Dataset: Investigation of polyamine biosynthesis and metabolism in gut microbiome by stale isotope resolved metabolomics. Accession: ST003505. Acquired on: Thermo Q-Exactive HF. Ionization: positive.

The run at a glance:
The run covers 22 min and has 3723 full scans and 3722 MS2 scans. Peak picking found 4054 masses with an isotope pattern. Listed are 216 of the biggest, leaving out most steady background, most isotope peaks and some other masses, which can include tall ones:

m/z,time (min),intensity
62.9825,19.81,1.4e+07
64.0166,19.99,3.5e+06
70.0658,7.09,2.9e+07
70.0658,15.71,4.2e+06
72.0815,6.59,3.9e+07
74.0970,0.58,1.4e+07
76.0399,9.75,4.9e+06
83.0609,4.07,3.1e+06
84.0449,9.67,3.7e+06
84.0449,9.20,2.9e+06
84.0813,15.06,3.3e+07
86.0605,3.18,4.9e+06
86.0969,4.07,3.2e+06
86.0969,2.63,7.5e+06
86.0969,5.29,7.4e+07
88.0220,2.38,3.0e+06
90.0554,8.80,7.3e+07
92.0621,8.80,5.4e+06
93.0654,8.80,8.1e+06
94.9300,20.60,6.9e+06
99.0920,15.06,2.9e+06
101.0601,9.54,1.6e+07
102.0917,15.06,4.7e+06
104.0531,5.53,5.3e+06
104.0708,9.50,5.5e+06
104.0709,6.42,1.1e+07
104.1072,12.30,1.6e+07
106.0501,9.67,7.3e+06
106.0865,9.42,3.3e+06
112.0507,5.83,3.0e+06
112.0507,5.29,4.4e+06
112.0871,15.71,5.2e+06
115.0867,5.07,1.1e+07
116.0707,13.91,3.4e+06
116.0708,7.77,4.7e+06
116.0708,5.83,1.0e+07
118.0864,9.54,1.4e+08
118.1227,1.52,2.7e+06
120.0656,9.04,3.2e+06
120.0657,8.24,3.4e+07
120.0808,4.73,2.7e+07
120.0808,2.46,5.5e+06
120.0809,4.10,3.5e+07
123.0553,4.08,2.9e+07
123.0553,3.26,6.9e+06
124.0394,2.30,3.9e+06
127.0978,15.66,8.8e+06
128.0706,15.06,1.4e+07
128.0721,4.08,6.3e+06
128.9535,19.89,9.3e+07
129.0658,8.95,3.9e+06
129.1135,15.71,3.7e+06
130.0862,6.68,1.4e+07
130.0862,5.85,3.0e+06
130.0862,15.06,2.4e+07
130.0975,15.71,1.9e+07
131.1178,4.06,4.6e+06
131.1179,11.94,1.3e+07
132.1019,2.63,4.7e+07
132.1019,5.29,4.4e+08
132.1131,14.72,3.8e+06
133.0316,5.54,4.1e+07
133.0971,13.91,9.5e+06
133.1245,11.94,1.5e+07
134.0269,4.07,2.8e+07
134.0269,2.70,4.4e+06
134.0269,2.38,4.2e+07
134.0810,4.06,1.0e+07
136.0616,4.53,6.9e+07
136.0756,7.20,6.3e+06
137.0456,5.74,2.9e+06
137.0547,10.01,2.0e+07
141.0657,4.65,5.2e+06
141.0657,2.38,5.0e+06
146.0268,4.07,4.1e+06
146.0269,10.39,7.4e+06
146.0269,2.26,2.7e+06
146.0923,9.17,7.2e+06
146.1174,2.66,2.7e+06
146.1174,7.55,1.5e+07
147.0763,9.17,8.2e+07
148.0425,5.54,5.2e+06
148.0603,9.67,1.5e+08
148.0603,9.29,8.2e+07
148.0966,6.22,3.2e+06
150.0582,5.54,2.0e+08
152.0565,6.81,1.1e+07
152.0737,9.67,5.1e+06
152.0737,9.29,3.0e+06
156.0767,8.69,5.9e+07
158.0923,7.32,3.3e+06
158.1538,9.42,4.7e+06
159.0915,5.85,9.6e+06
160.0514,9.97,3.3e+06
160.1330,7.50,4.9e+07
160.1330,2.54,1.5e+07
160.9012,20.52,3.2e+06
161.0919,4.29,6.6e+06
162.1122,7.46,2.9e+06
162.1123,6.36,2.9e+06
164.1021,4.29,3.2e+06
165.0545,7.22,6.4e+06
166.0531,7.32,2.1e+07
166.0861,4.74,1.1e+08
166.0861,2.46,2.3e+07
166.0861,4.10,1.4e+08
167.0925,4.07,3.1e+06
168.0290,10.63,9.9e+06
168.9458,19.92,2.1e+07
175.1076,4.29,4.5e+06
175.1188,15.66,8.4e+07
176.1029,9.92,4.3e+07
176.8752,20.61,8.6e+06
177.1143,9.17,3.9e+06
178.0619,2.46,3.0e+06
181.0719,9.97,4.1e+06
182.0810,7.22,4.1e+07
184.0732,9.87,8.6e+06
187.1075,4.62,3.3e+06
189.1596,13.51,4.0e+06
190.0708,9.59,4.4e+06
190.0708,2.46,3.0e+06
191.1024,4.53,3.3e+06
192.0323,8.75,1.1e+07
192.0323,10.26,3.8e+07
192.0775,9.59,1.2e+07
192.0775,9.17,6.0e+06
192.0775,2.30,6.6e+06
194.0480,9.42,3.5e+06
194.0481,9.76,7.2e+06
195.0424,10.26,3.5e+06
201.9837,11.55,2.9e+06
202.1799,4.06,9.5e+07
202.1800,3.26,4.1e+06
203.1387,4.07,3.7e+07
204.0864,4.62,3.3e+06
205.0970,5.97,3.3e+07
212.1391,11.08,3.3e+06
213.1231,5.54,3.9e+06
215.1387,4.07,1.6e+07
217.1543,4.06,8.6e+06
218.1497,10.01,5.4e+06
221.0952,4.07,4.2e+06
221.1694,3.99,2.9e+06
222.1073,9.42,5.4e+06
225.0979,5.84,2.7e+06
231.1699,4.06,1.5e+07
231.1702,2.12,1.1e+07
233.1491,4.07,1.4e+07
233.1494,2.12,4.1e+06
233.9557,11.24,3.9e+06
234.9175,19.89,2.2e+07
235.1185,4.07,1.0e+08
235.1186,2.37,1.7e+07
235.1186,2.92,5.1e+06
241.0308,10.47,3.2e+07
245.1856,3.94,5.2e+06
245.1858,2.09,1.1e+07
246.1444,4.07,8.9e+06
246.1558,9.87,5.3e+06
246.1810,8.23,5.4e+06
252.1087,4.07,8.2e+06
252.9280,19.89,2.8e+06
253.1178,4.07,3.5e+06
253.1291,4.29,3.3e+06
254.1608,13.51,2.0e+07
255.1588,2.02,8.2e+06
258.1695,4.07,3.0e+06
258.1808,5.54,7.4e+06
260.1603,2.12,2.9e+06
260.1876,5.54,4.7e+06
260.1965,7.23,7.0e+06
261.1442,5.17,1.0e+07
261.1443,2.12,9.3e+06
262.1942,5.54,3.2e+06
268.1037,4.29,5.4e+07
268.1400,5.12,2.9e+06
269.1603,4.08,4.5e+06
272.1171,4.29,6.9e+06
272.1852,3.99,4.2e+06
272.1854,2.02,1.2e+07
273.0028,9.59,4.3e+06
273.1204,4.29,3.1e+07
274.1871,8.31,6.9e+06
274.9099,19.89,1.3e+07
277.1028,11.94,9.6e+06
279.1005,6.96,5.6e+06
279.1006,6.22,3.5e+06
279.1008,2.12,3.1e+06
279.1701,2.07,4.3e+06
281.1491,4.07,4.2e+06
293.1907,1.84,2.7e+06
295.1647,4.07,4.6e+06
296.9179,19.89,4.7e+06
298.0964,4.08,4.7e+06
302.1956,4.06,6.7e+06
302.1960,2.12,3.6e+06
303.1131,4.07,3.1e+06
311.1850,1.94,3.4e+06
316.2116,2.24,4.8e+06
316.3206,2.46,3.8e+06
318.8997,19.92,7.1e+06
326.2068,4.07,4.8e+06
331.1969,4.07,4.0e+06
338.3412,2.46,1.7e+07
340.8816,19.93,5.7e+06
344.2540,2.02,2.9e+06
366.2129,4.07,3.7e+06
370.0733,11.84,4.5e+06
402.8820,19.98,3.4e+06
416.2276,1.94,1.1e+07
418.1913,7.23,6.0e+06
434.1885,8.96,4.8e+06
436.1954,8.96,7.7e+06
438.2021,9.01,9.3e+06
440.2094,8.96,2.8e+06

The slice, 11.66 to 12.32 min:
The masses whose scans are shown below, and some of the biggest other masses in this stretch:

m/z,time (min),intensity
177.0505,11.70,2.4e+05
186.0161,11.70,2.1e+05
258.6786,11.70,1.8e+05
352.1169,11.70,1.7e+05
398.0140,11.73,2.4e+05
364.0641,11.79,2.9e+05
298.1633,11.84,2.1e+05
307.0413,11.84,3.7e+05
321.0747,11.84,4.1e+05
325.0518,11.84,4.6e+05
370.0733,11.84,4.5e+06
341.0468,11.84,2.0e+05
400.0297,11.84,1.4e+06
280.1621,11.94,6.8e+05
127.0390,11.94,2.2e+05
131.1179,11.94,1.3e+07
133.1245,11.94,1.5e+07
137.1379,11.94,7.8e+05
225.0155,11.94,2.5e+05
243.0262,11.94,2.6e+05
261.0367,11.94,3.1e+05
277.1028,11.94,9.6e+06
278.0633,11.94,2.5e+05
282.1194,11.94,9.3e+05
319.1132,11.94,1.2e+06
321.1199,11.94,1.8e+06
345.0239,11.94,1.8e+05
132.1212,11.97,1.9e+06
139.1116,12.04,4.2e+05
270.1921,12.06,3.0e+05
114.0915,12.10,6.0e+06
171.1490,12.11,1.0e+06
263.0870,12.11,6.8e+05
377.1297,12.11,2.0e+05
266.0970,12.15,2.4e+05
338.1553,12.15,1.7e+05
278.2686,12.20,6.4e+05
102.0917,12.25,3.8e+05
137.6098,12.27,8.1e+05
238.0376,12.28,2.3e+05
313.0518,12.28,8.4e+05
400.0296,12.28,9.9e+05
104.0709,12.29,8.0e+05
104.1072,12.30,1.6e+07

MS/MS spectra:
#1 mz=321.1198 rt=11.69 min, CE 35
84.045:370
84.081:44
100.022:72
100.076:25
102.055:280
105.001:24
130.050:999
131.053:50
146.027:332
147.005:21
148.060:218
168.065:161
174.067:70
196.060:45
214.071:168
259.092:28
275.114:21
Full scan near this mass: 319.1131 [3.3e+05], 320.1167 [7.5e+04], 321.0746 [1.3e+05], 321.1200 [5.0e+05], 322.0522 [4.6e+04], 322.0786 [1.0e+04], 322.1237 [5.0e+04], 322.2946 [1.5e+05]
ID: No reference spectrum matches. Formula: undetermined. Low-mass fragments fit 130.050 C5H8NO3+, 102.055 C4H8NO2+, 84.045 C4H6NO+. Often a marker: 84.045 (glutamate or glutamine fragment); isomers are possible.

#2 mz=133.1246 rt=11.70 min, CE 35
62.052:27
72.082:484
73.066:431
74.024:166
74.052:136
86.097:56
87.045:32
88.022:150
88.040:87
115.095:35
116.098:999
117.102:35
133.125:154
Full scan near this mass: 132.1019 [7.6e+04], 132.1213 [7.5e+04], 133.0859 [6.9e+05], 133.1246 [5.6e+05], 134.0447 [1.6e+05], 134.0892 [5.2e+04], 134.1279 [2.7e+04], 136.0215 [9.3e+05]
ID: Ion formula C6H15N2O+; adduct and structure open. What was isolated is the M+2 isotope of that ion. The spectrum may be mixed.

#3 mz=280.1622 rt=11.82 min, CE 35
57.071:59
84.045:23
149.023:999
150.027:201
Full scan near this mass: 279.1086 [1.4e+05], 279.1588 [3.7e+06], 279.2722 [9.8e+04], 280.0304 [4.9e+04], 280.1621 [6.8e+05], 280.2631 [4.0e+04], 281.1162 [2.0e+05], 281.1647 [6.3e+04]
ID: Tentatively Dibutyl phthalate, CCCCOC(=O)c1ccccc1C(=O)OCCCC or a related isomer (C16H22O4, [M+H]+). Class: Benzene and substituted derivatives. What was isolated is the M+1 isotope of that ion.

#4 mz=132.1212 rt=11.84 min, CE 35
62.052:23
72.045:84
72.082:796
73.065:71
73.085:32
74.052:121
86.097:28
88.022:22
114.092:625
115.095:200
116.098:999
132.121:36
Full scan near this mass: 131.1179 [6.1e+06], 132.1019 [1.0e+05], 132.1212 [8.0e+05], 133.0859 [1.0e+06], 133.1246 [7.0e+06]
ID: Ion formula C6H15N2O+; adduct and structure open. Class: Carboximidic acids and derivatives. What was isolated is the M+1 isotope of that ion.

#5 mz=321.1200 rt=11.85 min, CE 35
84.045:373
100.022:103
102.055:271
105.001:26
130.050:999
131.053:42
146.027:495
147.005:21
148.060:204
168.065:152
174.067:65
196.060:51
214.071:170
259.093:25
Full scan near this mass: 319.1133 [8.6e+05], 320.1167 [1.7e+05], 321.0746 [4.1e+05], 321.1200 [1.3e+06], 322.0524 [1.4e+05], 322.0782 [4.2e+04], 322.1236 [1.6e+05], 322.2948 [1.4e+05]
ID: Tentative composition C12H19N2O8+. What was isolated is the M+2 isotope of that ion.

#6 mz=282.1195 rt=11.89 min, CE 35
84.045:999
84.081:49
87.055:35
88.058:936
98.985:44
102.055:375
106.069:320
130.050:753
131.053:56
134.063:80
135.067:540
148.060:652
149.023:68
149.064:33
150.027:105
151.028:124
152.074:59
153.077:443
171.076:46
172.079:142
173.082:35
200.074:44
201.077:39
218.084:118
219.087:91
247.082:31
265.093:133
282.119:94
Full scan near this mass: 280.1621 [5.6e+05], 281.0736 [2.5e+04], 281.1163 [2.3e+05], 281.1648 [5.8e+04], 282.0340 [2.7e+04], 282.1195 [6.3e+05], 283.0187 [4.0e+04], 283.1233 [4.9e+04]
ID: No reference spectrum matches. Formula: undetermined. Losses from the precursor: C5H7NO3 to 153.077. Low-mass fragments fit 153.077 C6H9N4O+, 135.067 C6H7N4+, 130.050 C5H8NO3+, 102.055 C4H8NO2+, 84.045 C4H6NO+. Often a marker: 84.045 (glutamate or glutamine fragment); isomers are possible.

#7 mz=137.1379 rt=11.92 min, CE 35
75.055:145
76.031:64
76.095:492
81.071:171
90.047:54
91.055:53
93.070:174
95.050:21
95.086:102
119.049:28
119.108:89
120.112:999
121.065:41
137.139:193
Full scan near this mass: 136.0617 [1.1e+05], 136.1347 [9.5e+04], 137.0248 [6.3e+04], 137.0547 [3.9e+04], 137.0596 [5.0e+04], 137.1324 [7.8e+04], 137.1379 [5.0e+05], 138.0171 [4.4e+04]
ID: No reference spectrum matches. Formula: undetermined. Losses from the precursor: NH3 to 120.112.

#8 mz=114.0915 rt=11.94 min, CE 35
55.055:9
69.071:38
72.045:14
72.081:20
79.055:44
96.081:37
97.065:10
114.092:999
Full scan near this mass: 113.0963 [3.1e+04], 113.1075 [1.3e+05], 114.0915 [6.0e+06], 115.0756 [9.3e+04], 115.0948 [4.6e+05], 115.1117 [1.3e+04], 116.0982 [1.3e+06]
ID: Likely Caprolactam, OC1=NCCCCC1 (C6H11NO, [M+H]+).
Peak assignments: m/z 114.092 C6H12NO+ precursor | m/z 97.065 C6H9O+ loss of NH3 | m/z 96.081 C6H10N+ loss of H2O | m/z 79.055 C6H7+ loss of H2O + NH3 | m/z 72.081 C4H10N+ loss of C2H2O | m/z 72.045 C3H6NO+ loss of C3H6 | m/z 69.071 C5H9+ loss of CH3NO | m/z 55.055 C4H7+ loss of C2H5NO
Ranked candidates for C6H11NO [M+H]+: Caprolactam, OC1=NCCCCC1, p=0.70 | none of these, p=0.30

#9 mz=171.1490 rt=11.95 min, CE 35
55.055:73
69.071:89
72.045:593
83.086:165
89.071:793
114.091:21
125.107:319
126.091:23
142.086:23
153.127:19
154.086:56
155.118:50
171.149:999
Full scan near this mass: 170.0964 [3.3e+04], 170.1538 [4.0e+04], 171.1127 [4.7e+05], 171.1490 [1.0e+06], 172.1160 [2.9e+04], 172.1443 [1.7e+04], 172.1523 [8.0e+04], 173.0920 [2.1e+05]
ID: Ion C9H19N2O+, likely [M+H]+ of C9H18N2O; structure open.
Peak assignments: m/z 171.149 C9H19N2O+ precursor | m/z 155.118 C8H15N2O+ loss of CH4 | m/z 125.107 C7H13N2+ loss of C2H6O | m/z 89.071 C3H9N2O+ loss of C6H10 | m/z 83.086 C6H11+ loss of C3H8N2O | m/z 72.045 C3H6NO+ loss of C6H13N | m/z 69.071 C5H9+ | m/z 55.055 C4H7+
Ranked candidates for C9H18N2O [M+H]+: 3-Cyclohexyl-1,1-dimethylurea, CN(C)C(=O)NC1CCCCC1, p=0.27 | none of these, p=0.73

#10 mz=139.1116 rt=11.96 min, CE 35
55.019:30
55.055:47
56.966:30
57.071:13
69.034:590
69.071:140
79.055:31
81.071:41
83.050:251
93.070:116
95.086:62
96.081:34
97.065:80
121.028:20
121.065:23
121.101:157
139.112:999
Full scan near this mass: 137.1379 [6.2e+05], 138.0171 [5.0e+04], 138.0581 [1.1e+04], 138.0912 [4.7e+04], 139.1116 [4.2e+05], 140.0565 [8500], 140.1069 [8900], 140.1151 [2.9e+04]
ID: Tentatively Isophorone, CC1=CC(=O)CC(C)(C)C1 (C9H14O, [M+H]+). Class: Organooxygen compounds.
Peak assignments: m/z 139.112 C9H15O+ precursor | m/z 121.101 C9H13+ loss of H2O | m/z 97.065 C6H9O+ loss of C3H6 | m/z 95.086 C7H11+ loss of C2H4O | m/z 93.070 C7H9+ loss of C2H6O | m/z 83.050 C5H7O+ loss of C4H8 | m/z 81.071 C6H9+ loss of C3H6O | m/z 79.055 C6H7+ loss of C3H8O | m/z 69.071 C5H9+ loss of C4H6O | m/z 69.034 C4H5O+ loss of C5H10 | m/z 55.055 C4H7+ loss of C5H8O | m/z 55.019 C3H3O+ loss of C6H12
Ranked candidates for C9H14O [M+H]+: Isophorone, CC1=CC(=O)CC(C)(C)C1, p=0.51 | 4-ethyl-3,4-dimethylcyclopent-2-en-1-one, CCC1(C)CC(=O)C=C1C, p=0.08 | 2-ethylidene-4,4-dimethylcyclopentan-1-one, CC=C1CC(C)(C)CC1=O, p=0.05 | 5-ethyl-3-methylcyclohex-2-en-1-one, CCC1CC(=O)C=C(C)C1, p=0.04 | 3,6-dimethylcyclohept-2-en-1-one, CC1=CC(=O)CC(C)CC1, p=0.04 | none of these, p=0.28

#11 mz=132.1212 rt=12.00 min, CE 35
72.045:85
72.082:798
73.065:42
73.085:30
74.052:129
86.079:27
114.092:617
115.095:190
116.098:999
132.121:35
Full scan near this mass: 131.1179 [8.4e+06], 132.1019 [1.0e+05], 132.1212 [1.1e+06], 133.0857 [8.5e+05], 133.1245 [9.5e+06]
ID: Ion formula C6H15N2O+; adduct and structure open. Class: Carboximidic acids and derivatives. What was isolated is the M+1 isotope of that ion.

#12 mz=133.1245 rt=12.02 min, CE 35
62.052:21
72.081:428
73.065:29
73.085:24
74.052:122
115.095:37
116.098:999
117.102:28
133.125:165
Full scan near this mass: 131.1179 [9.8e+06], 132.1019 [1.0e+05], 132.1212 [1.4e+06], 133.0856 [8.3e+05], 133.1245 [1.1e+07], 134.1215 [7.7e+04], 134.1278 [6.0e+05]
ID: Ion formula C6H15N2O+; adduct and structure open. What was isolated is the M+2 isotope of that ion.

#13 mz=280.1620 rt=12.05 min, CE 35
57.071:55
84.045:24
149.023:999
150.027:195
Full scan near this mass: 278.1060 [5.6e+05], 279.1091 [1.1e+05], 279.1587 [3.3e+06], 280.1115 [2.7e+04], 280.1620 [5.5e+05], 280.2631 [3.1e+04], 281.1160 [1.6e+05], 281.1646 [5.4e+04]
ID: Tentatively Dibutyl phthalate, CCCCOC(=O)c1ccccc1C(=O)OCCCC or a related isomer (C16H22O4, [M+H]+). Class: Benzene and substituted derivatives. What was isolated is the M+1 isotope of that ion.

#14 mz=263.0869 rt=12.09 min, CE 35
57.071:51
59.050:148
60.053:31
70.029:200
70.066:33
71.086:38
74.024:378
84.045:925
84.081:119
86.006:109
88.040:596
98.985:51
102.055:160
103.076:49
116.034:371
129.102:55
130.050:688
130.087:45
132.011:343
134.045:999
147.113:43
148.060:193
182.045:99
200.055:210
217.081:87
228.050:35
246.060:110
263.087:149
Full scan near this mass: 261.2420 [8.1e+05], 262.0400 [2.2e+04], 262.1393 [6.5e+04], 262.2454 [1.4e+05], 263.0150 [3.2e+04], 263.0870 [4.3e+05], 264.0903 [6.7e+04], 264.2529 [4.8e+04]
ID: Tentatively Glutamylaspartate, NC(CCC(=O)NC(CC(=O)O)C(=O)O)C(=O)O (C9H14N2O7, [M+H]+).
Peak assignments: m/z 263.087 C9H15N2O7+ precursor | m/z 200.055 C8H10NO5+ loss of CH5NO2 | m/z 182.045 C8H8NO4+ | m/z 148.060 C5H10NO4+ | m/z 147.113 C6H15N2O2+ | m/z 134.045 C4H8NO4+ | m/z 130.087 C6H12NO2+ | m/z 130.050 C5H8NO3+ | m/z 129.102 C6H13N2O+ | m/z 116.034 C4H6NO3+ | m/z 103.076 C5H11O2+ | m/z 102.055 C4H8NO2+ | m/z 88.040 C3H6NO2+ | m/z 84.081 C5H10N+ | m/z 84.045 C4H6NO+ | m/z 74.024 C2H4NO2+ | m/z 70.029 C3H4NO+ | m/z 59.050 C3H7O+ | m/z 57.071 C4H9+
Ranked candidates for C9H14N2O7 [M+H]+: Glutamylaspartate, NC(CCC(=O)NC(CC(=O)O)C(=O)O)C(=O)O, p=0.65 | none of these, p=0.35

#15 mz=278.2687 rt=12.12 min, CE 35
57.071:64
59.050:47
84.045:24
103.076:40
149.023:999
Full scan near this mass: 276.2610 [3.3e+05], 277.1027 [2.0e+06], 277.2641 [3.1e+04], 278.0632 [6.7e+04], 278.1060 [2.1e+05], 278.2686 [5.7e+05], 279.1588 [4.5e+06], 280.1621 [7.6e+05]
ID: Ion formula C15H36NO3+; adduct and structure open. This ion alone may not settle the call.

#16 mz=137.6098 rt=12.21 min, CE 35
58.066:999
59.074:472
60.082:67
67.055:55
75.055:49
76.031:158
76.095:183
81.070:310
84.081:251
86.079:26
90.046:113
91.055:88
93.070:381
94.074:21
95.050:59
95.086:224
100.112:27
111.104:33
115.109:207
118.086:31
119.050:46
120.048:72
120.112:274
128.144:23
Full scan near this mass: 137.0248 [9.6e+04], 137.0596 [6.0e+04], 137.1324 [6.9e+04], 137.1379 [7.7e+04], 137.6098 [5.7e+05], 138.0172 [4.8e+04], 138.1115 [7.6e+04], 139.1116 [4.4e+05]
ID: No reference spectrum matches. Formula: undetermined.

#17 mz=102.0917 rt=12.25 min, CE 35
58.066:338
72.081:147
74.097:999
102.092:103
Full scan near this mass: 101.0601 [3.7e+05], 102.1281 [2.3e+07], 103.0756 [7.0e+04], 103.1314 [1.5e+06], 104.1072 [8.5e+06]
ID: Ion formula C5H12NO+; adduct and structure open.
Peak assignments: m/z 102.092 C5H12NO+ precursor | m/z 74.097 C4H12N+ loss of CO | m/z 72.081 C4H10N+ loss of CH2O | m/z 58.066 C3H8N+ loss of C2H4O

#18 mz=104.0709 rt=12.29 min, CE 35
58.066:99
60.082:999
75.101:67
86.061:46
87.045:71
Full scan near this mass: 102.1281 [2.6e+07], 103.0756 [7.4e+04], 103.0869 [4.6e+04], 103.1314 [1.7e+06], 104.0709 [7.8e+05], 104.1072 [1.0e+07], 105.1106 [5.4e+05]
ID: Ion C4H10NO2+, likely [M+H]+ of C4H9NO2; structure open. The spectrum may be mixed.
Peak assignments: m/z 87.045 C4H7O2+ loss of NH3 | m/z 86.061 C4H8NO+ loss of H2O | m/z 60.082 C3H10N+ loss of CO2 | m/z 58.066 C3H8N+ loss of CH2O2

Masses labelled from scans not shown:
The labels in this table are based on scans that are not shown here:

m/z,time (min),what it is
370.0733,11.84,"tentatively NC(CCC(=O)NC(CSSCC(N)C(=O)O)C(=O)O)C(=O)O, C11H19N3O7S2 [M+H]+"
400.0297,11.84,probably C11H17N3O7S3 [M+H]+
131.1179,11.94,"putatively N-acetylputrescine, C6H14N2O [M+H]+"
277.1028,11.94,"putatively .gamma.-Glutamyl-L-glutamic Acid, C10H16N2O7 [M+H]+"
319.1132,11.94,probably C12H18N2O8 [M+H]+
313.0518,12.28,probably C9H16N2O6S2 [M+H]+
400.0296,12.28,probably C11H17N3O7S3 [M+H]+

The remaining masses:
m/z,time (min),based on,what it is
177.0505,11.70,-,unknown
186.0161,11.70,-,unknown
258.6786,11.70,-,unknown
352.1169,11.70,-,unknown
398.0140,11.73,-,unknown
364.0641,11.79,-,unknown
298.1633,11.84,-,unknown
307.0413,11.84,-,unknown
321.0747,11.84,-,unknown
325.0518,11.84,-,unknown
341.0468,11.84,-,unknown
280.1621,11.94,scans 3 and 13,perhaps an isotope peak of C16H23O4+
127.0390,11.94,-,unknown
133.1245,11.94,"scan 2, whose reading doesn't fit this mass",unknown
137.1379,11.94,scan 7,unknown
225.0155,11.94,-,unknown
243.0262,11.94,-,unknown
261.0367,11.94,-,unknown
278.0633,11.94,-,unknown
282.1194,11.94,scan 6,unknown
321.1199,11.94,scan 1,unknown
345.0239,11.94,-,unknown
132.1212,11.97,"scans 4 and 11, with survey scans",probably an isotope peak of 131.1179
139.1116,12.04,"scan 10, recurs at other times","tentatively Isophorone, C9H14O [M+H]+ (perhaps background, or a peak's tail)"
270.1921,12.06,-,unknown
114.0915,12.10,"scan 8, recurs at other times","likely Caprolactam, C6H11NO [M+H]+, usually a lab contaminant (perhaps background, or a peak's tail)"
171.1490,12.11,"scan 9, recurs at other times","probably C9H18N2O [M+H]+ (perhaps background, or a peak's tail)"
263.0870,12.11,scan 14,"tentatively Glutamylaspartate, C9H14N2O7 [M+H]+"
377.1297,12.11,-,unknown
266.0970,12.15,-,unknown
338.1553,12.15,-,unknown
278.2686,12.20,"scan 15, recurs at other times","probably C15H36NO3+ (perhaps background, or a peak's tail)"
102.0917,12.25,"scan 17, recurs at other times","C5H12NO+ (perhaps background, or a peak's tail)"
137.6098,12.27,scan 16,unknown
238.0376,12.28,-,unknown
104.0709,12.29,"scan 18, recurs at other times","probably C4H9NO2 [M+H]+ (the spectrum may be mixed) (perhaps background, or a peak's tail)"
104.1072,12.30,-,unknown